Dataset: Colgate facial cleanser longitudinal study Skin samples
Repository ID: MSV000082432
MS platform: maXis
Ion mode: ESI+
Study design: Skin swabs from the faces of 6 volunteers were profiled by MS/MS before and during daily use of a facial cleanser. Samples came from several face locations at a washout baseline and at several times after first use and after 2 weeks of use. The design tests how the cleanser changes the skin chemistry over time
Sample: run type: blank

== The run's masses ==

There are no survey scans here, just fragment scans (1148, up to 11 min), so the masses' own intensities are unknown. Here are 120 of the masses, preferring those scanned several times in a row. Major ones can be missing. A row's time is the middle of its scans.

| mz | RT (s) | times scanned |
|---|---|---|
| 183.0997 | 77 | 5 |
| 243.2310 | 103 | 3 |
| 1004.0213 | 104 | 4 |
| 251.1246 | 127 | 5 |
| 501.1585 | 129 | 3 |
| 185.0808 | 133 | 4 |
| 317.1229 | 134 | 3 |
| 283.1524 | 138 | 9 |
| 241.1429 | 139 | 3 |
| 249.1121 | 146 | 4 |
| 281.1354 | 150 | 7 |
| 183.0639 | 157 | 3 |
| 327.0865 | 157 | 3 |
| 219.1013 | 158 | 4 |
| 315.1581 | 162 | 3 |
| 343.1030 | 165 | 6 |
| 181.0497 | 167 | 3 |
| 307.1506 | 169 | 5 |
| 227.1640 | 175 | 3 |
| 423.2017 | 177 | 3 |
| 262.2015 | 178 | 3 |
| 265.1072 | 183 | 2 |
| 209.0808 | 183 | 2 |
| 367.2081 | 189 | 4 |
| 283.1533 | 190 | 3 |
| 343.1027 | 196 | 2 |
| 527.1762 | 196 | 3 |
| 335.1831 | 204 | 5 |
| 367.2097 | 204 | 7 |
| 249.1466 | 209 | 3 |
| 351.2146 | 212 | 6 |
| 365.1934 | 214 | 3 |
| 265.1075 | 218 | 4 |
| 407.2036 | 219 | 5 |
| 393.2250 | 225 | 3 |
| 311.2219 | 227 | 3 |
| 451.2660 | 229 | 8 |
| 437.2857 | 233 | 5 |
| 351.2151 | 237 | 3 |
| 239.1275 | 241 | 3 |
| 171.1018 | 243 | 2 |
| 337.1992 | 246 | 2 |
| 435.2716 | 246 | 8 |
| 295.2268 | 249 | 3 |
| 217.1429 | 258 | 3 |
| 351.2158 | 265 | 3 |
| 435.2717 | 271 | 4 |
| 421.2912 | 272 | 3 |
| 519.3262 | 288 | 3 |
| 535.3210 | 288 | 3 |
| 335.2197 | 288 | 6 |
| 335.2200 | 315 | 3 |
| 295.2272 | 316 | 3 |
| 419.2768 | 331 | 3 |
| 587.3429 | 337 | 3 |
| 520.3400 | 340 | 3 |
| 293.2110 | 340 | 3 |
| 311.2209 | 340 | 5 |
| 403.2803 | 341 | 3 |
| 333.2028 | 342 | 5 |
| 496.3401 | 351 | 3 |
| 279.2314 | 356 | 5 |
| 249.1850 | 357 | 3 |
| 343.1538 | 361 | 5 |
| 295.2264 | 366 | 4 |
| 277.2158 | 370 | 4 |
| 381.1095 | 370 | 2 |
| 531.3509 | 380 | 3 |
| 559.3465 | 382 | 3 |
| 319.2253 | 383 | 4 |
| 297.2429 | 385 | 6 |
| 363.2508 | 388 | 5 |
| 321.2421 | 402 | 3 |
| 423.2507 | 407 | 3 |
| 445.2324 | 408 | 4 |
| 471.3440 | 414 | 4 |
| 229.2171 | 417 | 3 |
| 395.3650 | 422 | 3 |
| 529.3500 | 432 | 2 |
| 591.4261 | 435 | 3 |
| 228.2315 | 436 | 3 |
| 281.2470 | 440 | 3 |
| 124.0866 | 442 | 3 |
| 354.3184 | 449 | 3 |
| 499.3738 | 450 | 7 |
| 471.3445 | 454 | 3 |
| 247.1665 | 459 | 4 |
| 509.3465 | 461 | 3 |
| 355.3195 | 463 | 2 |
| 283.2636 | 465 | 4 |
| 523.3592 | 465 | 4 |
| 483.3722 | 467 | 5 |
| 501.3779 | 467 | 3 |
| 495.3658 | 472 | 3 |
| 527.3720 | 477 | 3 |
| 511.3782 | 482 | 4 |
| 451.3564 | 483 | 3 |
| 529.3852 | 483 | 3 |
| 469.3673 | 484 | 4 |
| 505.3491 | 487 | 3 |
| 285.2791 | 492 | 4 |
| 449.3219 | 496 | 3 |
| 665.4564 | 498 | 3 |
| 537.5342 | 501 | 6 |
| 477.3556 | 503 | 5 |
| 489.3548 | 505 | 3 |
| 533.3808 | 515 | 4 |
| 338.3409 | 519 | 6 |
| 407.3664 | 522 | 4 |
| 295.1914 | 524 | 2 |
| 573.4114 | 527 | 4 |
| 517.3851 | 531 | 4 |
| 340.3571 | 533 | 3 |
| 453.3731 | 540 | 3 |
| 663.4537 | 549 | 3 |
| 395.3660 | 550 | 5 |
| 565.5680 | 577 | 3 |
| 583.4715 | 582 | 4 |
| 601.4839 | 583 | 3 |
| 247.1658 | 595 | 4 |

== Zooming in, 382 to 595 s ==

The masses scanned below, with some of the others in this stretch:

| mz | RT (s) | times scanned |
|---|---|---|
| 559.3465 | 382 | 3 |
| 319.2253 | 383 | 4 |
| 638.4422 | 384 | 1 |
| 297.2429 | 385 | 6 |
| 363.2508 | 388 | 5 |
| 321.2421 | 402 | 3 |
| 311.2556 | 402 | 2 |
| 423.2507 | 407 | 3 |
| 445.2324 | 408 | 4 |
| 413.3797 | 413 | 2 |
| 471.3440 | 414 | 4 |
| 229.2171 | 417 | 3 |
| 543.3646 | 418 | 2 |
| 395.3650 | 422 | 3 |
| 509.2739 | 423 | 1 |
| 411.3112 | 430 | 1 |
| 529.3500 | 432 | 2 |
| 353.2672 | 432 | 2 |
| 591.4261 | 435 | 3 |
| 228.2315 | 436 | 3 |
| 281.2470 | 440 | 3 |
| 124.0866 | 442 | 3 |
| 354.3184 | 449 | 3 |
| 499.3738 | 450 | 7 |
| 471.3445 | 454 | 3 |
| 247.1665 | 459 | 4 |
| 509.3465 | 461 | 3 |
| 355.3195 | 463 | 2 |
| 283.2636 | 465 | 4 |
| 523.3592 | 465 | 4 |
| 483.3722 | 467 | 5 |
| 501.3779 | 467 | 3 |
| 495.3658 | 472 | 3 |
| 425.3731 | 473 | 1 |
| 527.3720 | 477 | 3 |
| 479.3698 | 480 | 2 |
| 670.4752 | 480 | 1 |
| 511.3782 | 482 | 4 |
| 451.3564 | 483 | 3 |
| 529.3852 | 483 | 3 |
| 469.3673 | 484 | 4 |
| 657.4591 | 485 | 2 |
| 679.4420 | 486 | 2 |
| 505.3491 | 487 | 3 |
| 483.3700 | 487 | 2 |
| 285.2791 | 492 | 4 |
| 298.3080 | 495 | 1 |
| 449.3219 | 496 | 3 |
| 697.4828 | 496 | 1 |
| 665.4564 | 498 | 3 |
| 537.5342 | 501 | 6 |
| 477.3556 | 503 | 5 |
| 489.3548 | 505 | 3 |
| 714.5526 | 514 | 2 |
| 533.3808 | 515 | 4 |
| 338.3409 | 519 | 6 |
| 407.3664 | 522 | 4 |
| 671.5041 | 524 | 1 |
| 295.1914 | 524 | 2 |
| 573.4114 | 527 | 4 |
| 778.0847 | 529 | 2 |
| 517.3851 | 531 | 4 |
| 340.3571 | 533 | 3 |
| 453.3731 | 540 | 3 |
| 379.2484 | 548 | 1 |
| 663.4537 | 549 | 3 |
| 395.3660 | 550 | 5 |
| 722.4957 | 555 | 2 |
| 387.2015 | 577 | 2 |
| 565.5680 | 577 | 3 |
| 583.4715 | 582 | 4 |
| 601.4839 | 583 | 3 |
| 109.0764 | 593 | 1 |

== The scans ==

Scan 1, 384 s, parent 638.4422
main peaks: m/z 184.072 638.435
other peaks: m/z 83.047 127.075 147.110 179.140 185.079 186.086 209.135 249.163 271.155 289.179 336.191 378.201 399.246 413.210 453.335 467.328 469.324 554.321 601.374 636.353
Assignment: A weak lead: PS O-26:0, C32H64NO9P, [M+H]+. This scan alone may not settle the call. Estimated probability 0.52.
Annotated peaks: 127.075 = C7H11O2+; 184.072 = C5H15NO4P+; 185.079 = C9H13O4+; 271.155 = C14H23O5+; 289.179 = C18H25O3+; 336.191 = C15H31NO5P+; 378.201 = C17H33NO6P+; 453.335 = C23H50O6P+; 638.435 = C32H65NO9P+ precursor

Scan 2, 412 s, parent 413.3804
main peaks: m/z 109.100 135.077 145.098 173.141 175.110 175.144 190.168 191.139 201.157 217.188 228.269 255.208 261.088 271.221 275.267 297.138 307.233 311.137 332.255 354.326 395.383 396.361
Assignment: Composition C29H49O+; not identified further. This scan alone may not settle the call. Much of the strong signal is not assigned to this ion.

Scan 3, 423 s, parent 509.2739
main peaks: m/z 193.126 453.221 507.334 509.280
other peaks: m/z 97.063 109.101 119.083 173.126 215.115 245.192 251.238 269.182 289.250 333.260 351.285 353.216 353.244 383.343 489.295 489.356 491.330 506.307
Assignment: Tentative composition C29H43NaO4P+. Another ion of the same compound would help confirm this.

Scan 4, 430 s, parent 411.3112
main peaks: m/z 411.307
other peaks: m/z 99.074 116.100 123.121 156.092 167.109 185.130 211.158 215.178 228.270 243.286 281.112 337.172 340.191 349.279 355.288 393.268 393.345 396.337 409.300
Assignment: Tentative composition C22H44NaO5+. Another ion of the same compound would help confirm this.

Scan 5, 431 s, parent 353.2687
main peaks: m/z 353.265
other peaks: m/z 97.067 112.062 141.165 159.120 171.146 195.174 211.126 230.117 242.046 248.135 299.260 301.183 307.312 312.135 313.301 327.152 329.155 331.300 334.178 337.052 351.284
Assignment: Tentative composition C19H38NaO4+. Another ion of the same compound would help confirm this.

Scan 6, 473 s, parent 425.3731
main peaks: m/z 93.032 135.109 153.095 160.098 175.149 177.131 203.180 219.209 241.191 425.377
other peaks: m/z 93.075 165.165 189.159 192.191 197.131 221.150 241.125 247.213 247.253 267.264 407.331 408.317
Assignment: Tentative composition C30H49O+. This scan alone may not settle the call. Much of the strong signal is not assigned to this ion.

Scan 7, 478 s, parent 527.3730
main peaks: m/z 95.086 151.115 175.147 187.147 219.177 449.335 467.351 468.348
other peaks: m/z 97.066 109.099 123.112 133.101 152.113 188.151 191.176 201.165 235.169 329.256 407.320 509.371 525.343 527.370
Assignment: Tentative composition C33H51O5+.

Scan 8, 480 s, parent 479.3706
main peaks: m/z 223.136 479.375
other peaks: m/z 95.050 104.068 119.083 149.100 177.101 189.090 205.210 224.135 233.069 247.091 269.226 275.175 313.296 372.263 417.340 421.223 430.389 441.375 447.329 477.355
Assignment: Tentative composition C29H51O5+. This scan alone may not settle the call. Much of the strong signal is not assigned to this ion.

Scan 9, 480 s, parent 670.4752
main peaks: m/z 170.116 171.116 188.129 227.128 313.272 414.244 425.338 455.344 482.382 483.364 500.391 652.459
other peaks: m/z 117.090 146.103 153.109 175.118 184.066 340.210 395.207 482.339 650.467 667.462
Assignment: Neutral losses: HF to 650.467.

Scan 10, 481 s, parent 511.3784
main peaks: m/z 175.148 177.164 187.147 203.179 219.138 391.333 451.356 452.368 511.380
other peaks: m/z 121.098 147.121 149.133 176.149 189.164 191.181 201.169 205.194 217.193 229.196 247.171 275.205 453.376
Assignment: Tentative composition C33H51O4+. Estimated probability 0.81. Class: Prenol lipids.
Annotated peaks: 149.133 = C11H17+; 175.148 = C13H19+; 177.164 = C13H21+; 187.147 = C14H19+; 189.164 = C14H21+; 203.179 = C15H23+; 205.194 = C15H25+; 219.138 = C14H19O2+; 229.196 = C17H25+; 391.333 = C29H43+; 451.356 = C31H47O2+ (loss of C2H4O2); 511.380 = C33H51O4+ precursor

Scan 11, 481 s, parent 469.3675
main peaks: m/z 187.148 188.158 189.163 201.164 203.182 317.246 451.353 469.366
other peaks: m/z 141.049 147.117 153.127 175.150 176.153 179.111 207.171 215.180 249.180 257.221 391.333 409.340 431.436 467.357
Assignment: Composition C31H49O3+; not identified further.

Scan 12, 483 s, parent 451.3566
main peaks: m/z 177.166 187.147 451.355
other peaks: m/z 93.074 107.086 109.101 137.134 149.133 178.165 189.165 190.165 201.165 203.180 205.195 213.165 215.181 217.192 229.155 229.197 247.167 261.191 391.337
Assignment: Composition C31H47O2+; not identified further.

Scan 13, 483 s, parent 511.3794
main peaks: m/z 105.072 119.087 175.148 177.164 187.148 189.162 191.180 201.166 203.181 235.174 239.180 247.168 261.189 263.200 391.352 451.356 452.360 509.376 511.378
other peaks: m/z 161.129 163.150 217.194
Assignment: Tentative composition C33H51O4+.

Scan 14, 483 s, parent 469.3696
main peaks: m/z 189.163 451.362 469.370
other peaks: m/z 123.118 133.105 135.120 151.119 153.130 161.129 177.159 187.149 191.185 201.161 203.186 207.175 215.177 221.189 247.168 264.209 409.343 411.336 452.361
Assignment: Tentative composition C31H49O3+.

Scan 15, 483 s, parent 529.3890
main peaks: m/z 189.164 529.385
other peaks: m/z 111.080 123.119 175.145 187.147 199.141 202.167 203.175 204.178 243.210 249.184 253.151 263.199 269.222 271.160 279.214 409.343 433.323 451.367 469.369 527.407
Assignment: Tentative composition C33H53O5+.

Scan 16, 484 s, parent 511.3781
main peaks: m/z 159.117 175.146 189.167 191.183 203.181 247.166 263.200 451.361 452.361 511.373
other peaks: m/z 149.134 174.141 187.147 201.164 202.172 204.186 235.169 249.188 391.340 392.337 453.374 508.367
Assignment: Composition C33H51O4+; not identified further.

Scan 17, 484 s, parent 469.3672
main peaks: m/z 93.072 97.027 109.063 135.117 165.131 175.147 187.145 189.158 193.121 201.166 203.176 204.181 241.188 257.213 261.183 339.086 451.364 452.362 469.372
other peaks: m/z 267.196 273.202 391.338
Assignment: By mass alone: 135.117 C10H15+.

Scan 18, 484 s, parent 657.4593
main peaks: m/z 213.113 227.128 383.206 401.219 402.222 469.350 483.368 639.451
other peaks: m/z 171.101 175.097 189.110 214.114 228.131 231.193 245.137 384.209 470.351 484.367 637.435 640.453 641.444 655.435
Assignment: Tentative composition C36H65O10+.
Annotated peaks: 171.101 = C9H15O3+; 175.097 = C8H15O4+; 213.113 = C11H17O4+; 227.128 = C12H19O4+; 245.137 = C12H21O5+; 383.206 = C20H31O7+; 401.219 = C20H33O8+; 469.350 = C27H49O6+; 483.368 = C28H51O6+; 639.451 = C36H63O9+ (loss of H2O)

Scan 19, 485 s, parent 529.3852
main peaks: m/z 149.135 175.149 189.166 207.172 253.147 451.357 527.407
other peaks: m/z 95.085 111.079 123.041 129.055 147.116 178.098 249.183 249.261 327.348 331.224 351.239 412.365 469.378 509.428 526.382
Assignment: Tentative composition C33H53O5+. This scan alone may not settle the call. Much of the strong signal is not assigned to this ion.

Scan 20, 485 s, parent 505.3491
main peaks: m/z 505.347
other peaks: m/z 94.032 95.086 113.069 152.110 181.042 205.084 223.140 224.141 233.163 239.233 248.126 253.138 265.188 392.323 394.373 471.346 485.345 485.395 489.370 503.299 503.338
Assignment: Tentative composition C30H49O6+. This scan alone may not settle the call.

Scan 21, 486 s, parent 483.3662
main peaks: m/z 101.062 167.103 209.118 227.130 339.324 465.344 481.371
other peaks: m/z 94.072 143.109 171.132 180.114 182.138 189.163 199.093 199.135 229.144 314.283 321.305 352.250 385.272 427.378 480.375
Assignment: Tentative composition C28H51O6+. This scan alone may not settle the call. Much of the strong signal is not assigned to this ion.

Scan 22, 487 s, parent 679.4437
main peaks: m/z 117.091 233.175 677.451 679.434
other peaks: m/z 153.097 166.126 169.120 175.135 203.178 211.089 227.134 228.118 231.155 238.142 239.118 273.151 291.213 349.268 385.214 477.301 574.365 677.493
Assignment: Tentative composition C36H64NaO10+. Another ion of the same compound would help confirm this.

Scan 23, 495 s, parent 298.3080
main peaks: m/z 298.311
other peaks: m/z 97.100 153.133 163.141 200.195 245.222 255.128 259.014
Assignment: Tentative composition C19H40NO+. This scan alone may not settle the call.

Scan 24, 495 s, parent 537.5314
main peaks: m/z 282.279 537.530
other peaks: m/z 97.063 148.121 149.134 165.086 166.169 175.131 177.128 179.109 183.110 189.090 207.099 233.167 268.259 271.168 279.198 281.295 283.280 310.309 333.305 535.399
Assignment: C34H69N2O2+; most likely C34H68N2O2 as [M+H]+. No structure assigned. This scan alone may not settle the call. Estimated probability 0.78.
Annotated peaks: 177.128 = C12H17O+; 281.295 = C18H37N2+; 282.279 = C18H36NO+; 310.309 = C20H40NO+; 537.530 = C34H69N2O2+ precursor
Possible structures for C34H68N2O2 [M+H]+ (probability): 0.31 N-[2-(hexadecanoylamino)ethyl]hexadecanamide, CCCCCCCCCCCCCCCC(=O)NCCNC(=O)CCCCCCCCCCCCCCC; 0.04 2-hexyl-N-[2-(2-hexyldecanoylamino)ethyl]decanamide, CCCCCCCCC(CCCCCC)C(=O)NCCNC(=O)C(CCCCCC)CCCCCCCC; 0.65 other

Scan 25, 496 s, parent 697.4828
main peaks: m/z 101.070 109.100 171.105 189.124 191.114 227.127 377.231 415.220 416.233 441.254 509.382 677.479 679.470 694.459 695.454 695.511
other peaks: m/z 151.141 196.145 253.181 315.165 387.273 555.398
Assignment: Neutral losses: H2O to 679.470, HF to 677.479. By mass alone: 101.070 C4H9N2O+.

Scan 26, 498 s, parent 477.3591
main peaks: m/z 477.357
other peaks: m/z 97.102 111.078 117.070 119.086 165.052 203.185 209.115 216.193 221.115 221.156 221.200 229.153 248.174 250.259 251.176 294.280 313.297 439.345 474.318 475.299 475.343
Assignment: By mass alone: 119.086 C9H11+, 117.070 C9H9+, 97.102 C7H13+.

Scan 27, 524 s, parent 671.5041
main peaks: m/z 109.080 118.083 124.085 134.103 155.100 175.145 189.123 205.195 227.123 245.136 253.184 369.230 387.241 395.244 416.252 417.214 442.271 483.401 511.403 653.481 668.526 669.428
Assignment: Unassigned.

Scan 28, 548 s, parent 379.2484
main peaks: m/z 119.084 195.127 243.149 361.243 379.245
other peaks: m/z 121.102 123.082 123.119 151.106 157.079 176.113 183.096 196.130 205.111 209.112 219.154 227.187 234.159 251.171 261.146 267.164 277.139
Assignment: Tentative composition C22H35O5+. This scan alone may not settle the call. Much of the strong signal is not assigned to this ion.

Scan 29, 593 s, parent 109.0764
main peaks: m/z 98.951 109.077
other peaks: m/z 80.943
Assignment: Tentative composition C6H9N2+. This scan alone may not settle the call.

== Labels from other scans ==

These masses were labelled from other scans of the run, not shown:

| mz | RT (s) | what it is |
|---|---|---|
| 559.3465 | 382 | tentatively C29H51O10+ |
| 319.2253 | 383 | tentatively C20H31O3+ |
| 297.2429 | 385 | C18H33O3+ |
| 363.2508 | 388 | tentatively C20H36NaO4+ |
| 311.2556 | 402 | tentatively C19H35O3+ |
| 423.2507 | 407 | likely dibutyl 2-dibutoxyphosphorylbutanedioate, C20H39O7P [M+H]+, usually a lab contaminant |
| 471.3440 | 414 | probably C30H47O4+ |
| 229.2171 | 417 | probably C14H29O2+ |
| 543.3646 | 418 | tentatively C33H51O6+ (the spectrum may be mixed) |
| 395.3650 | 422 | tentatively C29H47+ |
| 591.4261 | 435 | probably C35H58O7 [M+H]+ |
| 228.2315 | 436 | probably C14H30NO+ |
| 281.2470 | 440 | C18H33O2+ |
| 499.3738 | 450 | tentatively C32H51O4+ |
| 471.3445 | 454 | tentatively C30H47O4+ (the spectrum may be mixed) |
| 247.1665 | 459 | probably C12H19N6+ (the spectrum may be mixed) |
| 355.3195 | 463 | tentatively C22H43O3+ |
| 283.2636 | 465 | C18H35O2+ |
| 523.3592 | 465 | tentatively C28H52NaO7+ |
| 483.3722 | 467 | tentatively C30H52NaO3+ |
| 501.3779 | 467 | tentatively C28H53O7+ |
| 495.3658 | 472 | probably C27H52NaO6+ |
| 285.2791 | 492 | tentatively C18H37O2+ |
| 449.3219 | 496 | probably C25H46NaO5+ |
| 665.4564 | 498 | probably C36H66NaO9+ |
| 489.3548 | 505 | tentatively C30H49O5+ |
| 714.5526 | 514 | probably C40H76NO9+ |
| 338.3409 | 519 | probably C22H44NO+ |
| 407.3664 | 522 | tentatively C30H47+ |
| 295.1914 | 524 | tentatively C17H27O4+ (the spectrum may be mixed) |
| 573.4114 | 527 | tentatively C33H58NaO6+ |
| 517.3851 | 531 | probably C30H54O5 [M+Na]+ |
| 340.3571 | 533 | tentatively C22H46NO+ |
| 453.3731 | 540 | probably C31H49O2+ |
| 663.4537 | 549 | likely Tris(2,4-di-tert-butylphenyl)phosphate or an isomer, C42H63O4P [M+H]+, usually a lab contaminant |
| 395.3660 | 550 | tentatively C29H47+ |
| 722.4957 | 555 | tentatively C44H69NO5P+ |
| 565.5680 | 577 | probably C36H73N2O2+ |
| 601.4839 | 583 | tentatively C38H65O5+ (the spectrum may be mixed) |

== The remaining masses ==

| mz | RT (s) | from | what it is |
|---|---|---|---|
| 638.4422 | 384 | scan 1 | tentatively PS O-26:0, C32H64NO9P [M+H]+ |
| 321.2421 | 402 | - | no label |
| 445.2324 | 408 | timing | probably [M+Na]+ of the molecule that gives 423.2507 (likely dibutyl 2-dibutoxyphosphorylbutanedioate), usually a lab contaminant |
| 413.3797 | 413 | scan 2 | probably C29H49O+ (the spectrum may be mixed) |
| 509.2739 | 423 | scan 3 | tentatively C29H43NaO4P+ |
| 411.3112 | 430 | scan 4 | tentatively C22H44NaO5+ |
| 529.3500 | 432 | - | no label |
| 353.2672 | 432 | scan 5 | tentatively C19H38NaO4+ |
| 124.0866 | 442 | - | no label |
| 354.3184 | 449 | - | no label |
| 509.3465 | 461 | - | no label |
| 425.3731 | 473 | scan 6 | tentatively C30H49O+ (the spectrum may be mixed) |
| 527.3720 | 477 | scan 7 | tentatively C33H51O5+ |
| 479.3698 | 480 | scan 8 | tentatively C29H51O5+ (the spectrum may be mixed) |
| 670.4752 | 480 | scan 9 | no label |
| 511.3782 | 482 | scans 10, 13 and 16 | tentatively C33H51O4+ |
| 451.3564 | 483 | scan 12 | probably C31H47O2+ |
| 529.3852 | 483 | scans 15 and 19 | tentatively C33H53O5+ |
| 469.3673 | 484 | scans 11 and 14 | probably C31H49O3+ |
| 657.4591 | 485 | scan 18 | tentatively C36H65O10+ |
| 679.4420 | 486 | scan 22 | tentatively C36H64NaO10+ |
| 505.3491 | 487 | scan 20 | tentatively C30H49O6+ |
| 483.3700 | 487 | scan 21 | tentatively C28H51O6+ (the spectrum may be mixed) |
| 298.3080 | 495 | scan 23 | tentatively C19H40NO+ |
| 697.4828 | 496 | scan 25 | no label |
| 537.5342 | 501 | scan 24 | probably C34H68N2O2 [M+H]+ |
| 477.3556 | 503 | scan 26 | no label |
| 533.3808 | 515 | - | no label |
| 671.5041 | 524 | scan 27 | no label |
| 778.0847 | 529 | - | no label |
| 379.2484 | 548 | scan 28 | tentatively C22H35O5+ (the spectrum may be mixed) |
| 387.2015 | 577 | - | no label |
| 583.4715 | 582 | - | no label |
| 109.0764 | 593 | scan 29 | tentatively C6H9N2+ |

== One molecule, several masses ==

- At 407 s, 2 masses probably come from one molecule, likely dibutyl 2-dibutoxyphosphorylbutanedioate (C20H39O7P), usually a lab contaminant: 423.2507 [M+H]+ and 445.2324 [M+Na]+.